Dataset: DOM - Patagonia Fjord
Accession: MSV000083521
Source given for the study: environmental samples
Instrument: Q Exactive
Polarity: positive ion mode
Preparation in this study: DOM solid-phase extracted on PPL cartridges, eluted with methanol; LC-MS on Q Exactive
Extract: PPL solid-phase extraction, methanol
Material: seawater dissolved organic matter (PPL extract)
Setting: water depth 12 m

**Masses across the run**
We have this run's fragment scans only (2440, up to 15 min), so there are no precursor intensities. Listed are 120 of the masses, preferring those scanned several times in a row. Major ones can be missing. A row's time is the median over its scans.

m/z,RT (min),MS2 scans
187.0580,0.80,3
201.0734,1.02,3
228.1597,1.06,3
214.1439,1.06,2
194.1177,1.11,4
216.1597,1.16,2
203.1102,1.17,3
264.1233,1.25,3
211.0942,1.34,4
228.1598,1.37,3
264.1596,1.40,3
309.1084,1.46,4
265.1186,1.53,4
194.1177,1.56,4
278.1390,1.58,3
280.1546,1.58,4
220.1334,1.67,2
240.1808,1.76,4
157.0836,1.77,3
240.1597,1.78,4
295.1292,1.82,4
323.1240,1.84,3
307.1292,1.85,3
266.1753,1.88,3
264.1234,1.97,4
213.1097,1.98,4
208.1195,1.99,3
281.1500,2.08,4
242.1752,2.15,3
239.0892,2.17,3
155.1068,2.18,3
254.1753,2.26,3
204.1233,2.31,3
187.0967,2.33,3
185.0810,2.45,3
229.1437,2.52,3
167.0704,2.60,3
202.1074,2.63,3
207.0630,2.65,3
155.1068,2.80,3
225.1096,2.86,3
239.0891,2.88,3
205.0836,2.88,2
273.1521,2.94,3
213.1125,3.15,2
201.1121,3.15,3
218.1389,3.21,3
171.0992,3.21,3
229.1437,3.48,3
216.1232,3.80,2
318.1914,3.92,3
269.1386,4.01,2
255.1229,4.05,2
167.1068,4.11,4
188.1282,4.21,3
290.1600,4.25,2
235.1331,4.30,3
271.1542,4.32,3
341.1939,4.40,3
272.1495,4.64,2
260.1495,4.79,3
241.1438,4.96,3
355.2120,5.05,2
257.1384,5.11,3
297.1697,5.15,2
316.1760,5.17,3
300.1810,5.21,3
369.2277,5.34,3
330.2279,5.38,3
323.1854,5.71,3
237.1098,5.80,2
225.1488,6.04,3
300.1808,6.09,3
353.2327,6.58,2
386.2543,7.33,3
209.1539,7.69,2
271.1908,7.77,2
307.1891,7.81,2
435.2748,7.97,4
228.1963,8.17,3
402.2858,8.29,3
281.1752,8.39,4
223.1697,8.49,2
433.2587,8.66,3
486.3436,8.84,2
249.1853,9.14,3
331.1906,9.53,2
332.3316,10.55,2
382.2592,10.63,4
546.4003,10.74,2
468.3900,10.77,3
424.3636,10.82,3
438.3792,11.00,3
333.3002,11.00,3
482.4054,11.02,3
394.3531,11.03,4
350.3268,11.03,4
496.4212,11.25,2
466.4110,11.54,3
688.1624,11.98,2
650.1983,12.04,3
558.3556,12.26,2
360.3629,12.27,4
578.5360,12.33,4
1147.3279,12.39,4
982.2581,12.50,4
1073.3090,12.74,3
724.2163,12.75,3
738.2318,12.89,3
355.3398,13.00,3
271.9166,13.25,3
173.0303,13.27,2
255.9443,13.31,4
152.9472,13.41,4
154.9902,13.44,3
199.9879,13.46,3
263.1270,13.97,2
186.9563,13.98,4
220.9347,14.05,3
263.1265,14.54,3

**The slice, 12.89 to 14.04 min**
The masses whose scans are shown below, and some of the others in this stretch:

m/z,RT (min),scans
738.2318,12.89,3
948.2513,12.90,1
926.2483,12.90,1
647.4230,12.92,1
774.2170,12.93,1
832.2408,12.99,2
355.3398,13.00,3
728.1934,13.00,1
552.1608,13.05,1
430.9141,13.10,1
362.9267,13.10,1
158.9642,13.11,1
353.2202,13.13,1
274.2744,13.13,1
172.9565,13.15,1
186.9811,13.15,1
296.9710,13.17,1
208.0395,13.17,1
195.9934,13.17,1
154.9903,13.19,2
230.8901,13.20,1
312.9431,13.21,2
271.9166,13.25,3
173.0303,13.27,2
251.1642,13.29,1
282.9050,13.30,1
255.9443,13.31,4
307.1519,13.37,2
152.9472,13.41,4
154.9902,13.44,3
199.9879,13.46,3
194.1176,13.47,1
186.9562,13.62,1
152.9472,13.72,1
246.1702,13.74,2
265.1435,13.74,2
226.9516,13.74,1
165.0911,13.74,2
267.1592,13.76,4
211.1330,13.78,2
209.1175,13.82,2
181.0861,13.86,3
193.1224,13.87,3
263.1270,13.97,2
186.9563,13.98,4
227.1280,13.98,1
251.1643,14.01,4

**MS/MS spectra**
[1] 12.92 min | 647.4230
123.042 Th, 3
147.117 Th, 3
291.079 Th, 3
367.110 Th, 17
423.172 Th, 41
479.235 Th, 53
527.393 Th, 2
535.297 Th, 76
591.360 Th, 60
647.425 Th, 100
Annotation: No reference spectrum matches. Tentative formulas, best first: C31H59N4O10+, score 0.12. Precursor loses C4H8 to 591.360.

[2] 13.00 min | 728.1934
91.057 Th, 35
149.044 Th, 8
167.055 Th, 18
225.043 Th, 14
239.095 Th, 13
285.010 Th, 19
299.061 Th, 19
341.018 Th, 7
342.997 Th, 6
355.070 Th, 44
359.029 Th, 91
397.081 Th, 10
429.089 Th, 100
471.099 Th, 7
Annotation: Reads as siloxane background ion.

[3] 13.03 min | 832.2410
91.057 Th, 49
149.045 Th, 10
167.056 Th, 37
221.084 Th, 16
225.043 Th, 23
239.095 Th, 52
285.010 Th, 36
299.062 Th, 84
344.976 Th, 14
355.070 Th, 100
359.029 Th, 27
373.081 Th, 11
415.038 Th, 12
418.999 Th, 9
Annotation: Reads as siloxane background ion.

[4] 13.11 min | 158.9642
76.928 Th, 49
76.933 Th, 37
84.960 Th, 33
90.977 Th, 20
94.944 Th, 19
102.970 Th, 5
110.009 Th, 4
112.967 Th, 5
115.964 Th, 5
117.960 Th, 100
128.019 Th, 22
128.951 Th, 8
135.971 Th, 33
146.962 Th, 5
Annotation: Reads as salt cluster ion.

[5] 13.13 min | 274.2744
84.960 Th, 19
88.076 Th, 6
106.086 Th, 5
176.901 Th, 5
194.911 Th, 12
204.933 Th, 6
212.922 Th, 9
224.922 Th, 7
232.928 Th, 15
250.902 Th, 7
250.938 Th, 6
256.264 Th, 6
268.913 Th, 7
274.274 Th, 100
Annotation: Ion formula probably C16H36NO2+.

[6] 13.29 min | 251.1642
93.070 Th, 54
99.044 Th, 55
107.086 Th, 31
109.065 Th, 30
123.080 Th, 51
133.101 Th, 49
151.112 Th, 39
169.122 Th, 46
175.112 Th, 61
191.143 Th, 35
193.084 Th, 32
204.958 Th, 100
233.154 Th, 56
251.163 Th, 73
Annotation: Ion formula C15H23O3+; adduct and structure open.
Peaks: 251.163 C15H23O3+ precursor; 233.154 C15H21O2+ loss of H2O; 191.143 C13H19O+ loss of C2H4O2; 175.112 C12H15O+ loss of C3H8O2; 169.122 C10H17O2+ loss of C5H6O; 151.112 C10H15O+; 109.065 C7H9O+; 107.086 C8H11+; 99.044 C5H7O2+; 93.070 C7H9+

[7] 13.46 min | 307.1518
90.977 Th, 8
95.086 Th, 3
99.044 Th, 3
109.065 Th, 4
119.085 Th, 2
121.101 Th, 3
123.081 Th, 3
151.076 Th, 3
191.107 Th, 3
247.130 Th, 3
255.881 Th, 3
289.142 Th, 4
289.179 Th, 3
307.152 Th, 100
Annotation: Ion formula probably C15H24NaO5+.
Peaks: 307.152 C15H24NaO5+ precursor; 289.142 C15H22NaO4+ loss of H2O; 247.130 C13H20NaO3+ loss of C2H4O2; 191.107 C12H15O2+; 151.076 C9H11O2+; 119.085 C9H11+; 109.065 C7H9O+; 99.044 C5H7O2+; 95.086 C7H11+

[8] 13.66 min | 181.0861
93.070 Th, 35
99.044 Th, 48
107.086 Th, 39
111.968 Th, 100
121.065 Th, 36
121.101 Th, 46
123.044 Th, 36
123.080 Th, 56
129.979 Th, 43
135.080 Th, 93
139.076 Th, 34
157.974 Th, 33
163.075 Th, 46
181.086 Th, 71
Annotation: Ion formula C10H13O3+; adduct and structure open.
Peaks: 181.086 C10H13O3+ precursor; 163.075 C10H11O2+ loss of H2O; 139.076 C8H11O2+ loss of C2H2O; 123.044 C7H7O2+ loss of C3H6O; 121.065 C8H9O+ loss of C2H4O2; 107.086 C8H11+ loss of C2H2O3; 99.044 C5H7O2+ loss of C5H6O; 93.070 C7H9+ loss of C3H4O3

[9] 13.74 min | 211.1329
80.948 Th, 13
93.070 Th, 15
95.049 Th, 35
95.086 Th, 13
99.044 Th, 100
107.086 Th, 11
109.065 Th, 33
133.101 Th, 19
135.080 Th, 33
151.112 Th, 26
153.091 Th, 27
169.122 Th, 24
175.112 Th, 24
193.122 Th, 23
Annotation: Ion formula C12H19O3+; adduct and structure open.
Peaks: 193.122 C12H17O2+ loss of H2O; 175.112 C12H15O+ loss of 2 H2O; 169.122 C10H17O2+ loss of C2H2O; 153.091 C9H13O2+ loss of C3H6O; 151.112 C10H15O+ loss of C2H4O2; 109.065 C7H9O+; 107.086 C8H11+; 99.044 C5H7O2+; 95.086 C7H11+; 95.049 C6H7O+; 93.070 C7H9+

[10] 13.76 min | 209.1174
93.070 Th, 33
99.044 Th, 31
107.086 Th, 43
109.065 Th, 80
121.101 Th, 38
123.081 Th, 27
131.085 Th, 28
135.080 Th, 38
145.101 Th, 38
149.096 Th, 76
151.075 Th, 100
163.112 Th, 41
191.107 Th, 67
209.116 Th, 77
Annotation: Ion formula C12H17O3+; adduct and structure open.
Peaks: 209.116 C12H17O3+ precursor; 191.107 C12H15O2+ loss of H2O; 163.112 C11H15O+ loss of CH2O2; 151.075 C9H11O2+ loss of C3H6O; 131.085 C10H11+ loss of C2H6O3; 109.065 C7H9O+; 107.086 C8H11+; 99.044 C5H7O2+; 93.070 C7H9+

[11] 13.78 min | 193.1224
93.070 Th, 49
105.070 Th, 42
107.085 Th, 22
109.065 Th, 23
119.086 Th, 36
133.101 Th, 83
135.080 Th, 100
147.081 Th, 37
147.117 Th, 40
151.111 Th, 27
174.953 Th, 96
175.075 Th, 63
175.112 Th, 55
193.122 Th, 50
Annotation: Ion formula C12H17O2+; adduct and structure open.
Peaks: 193.122 C12H17O2+ precursor; 175.112 C12H15O+ loss of H2O; 151.111 C10H15O+ loss of C2H2O; 147.117 C11H15+ loss of CH2O2; 147.081 C10H11O+ loss of C2H6O; 119.086 C9H11+ loss of C3H6O2; 109.065 C7H9O+ loss of C5H8O; 107.085 C8H11+ loss of C4H6O2; 105.070 C8H9+ loss of C4H8O2; 93.070 C7H9+

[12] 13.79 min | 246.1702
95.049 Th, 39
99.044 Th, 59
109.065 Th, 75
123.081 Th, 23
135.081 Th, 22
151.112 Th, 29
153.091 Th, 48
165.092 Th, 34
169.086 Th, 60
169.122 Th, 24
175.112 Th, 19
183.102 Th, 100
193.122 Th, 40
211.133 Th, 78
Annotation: Ion formula C12H24NO4+; adduct and structure open.
Peaks: 211.133 C12H19O3+ loss of H2O + NH3; 193.122 C12H17O2+ loss of 2 H2O + NH3; 183.102 C10H15O3+; 175.112 C12H15O+; 169.122 C10H17O2+ loss of C2H7NO2; 169.086 C9H13O3+; 165.092 C10H13O2+; 153.091 C9H13O2+; 151.112 C10H15O+; 109.065 C7H9O+; 99.044 C5H7O2+; 95.049 C6H7O+

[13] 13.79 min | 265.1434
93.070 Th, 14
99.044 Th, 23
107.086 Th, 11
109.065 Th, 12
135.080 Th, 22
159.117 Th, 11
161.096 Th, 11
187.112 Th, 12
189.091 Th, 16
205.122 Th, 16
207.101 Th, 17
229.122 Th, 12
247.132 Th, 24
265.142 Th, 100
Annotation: Ion formula C15H21O4+; adduct and structure open.
Peaks: 265.142 C15H21O4+ precursor; 229.122 C15H17O2+ loss of 2 H2O; 207.101 C12H15O3+ loss of C3H6O; 205.122 C13H17O2+ loss of C2H4O2; 189.091 C12H13O2+ loss of C3H8O2; 187.112 C13H15O+ loss of C2H6O3; 161.096 C11H13O+; 159.117 C12H15+; 109.065 C7H9O+; 107.086 C8H11+; 99.044 C5H7O2+; 93.070 C7H9+

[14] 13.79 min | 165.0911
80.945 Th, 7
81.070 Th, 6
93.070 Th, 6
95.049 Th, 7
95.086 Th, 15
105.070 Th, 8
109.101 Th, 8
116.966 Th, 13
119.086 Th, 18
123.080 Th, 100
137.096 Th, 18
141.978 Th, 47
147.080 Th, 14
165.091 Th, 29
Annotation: Ion formula C10H13O2+; adduct and structure open.
Peaks: 165.091 C10H13O2+ precursor; 147.080 C10H11O+ loss of H2O; 137.096 C9H13O+ loss of CO; 119.086 C9H11+ loss of CH2O2; 109.101 C8H13+ loss of C2O2; 105.070 C8H9+ loss of C2H4O2; 95.086 C7H11+ loss of C3H2O2; 95.049 C6H7O+ loss of C4H6O; 93.070 C7H9+ loss of C3H4O2; 81.070 C6H9+ loss of C4H4O2

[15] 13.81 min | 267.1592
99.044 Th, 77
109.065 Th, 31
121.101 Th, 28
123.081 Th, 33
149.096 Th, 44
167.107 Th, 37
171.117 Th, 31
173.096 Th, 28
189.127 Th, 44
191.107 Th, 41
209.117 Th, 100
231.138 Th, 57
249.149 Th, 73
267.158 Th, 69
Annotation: Ion formula C15H23O4+; adduct and structure open.
Peaks: 267.158 C15H23O4+ precursor; 249.149 C15H21O3+ loss of H2O; 231.138 C15H19O2+ loss of 2 H2O; 209.117 C12H17O3+ loss of C3H6O; 191.107 C12H15O2+ loss of C3H8O2; 189.127 C13H17O+ loss of C2H6O3; 173.096 C12H13O+; 171.117 C13H15+; 167.107 C10H15O2+; 109.065 C7H9O+; 99.044 C5H7O2+

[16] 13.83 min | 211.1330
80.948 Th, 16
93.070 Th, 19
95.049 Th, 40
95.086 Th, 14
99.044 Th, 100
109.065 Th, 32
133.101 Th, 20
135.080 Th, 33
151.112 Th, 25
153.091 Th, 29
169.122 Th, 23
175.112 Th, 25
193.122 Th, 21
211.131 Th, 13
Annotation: Ion formula C12H19O3+; adduct and structure open.
Peaks: 211.131 C12H19O3+ precursor; 193.122 C12H17O2+ loss of H2O; 175.112 C12H15O+ loss of 2 H2O; 169.122 C10H17O2+ loss of C2H2O; 153.091 C9H13O2+ loss of C3H6O; 151.112 C10H15O+ loss of C2H4O2; 109.065 C7H9O+; 99.044 C5H7O2+; 95.086 C7H11+; 95.049 C6H7O+; 93.070 C7H9+

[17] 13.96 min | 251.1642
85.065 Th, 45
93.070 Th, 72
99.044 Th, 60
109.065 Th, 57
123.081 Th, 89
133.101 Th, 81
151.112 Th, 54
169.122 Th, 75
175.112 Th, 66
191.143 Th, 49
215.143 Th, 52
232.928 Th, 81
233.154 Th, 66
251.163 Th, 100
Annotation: Ion C15H23O3+, likely [M+H]+ of C15H22O3; structure open.
Peaks: 251.163 C15H23O3+ precursor; 233.154 C15H21O2+ loss of H2O; 215.143 C15H19O+ loss of 2 H2O; 191.143 C13H19O+ loss of C2H4O2; 175.112 C12H15O+ loss of C3H8O2; 169.122 C10H17O2+ loss of C5H6O; 151.112 C10H15O+; 109.065 C7H9O+; 99.044 C5H7O2+; 93.070 C7H9+; 85.065 C5H9O+

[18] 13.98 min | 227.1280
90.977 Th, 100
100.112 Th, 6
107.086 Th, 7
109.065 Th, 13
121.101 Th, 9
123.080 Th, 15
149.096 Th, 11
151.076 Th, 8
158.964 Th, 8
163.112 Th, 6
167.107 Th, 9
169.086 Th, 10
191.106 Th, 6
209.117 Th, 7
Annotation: Ion C12H19O4+, likely [M+H]+ of C12H18O4; structure open. Some main peaks are unassigned, so the spectrum may be mixed.

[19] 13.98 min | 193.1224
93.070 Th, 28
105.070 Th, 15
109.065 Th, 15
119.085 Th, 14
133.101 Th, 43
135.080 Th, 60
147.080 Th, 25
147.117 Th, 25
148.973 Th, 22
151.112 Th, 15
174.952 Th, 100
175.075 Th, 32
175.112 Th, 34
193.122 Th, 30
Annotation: Ion formula C12H17O2+; adduct and structure open.
Peaks: 193.122 C12H17O2+ precursor; 175.112 C12H15O+ loss of H2O; 151.112 C10H15O+ loss of C2H2O; 147.117 C11H15+ loss of CH2O2; 147.080 C10H11O+ loss of C2H6O; 119.085 C9H11+ loss of C3H6O2; 109.065 C7H9O+ loss of C5H8O; 105.070 C8H9+ loss of C4H8O2; 93.070 C7H9+

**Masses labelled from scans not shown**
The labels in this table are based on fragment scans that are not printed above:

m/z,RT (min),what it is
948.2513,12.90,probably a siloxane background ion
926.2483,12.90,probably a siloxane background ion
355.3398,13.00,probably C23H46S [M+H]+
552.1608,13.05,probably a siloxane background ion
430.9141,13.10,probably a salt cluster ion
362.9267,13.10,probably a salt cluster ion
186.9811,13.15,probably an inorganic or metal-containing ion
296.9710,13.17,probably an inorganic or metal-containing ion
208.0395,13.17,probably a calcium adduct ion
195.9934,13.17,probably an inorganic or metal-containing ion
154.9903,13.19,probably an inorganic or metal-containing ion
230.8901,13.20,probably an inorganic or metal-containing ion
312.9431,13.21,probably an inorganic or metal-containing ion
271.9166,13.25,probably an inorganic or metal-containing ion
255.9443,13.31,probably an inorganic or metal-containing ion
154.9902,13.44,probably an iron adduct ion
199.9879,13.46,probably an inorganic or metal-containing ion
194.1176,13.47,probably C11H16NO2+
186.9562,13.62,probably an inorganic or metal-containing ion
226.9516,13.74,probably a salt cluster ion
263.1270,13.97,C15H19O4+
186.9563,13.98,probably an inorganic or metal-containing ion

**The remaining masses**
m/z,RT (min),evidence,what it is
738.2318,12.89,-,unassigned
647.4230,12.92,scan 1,unassigned
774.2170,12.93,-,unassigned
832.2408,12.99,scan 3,probably a siloxane background ion
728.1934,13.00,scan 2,probably a siloxane background ion
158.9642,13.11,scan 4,probably a salt cluster ion
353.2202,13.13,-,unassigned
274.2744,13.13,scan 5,tentatively C16H36NO2+
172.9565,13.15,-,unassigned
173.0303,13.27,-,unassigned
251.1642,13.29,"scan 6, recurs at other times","C15H23O3+ (perhaps background, or a peak's tail)"
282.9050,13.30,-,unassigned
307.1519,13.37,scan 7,tentatively C15H24NaO5+
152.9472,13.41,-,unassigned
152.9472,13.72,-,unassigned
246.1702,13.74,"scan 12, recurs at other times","C12H24NO4+ (perhaps background, or a peak's tail)"
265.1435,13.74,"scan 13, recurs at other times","C15H21O4+ (perhaps background, or a peak's tail)"
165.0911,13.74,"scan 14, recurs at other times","C10H13O2+ (perhaps background, or a peak's tail)"
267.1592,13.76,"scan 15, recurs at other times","C15H23O4+ (perhaps background, or a peak's tail)"
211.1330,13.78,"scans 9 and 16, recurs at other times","C12H19O3+ (perhaps background, or a peak's tail)"
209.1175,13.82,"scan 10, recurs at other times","C12H17O3+ (perhaps background, or a peak's tail)"
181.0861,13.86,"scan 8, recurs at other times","C10H13O3+ (perhaps background, or a peak's tail)"
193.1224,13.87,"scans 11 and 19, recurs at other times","C12H17O2+ (perhaps background, or a peak's tail)"
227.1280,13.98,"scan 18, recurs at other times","probably C12H18O4 [M+H]+ (the spectrum may be mixed) (perhaps background, or a peak's tail)"
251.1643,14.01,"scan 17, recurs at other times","probably C15H22O3 [M+H]+ (perhaps background, or a peak's tail)"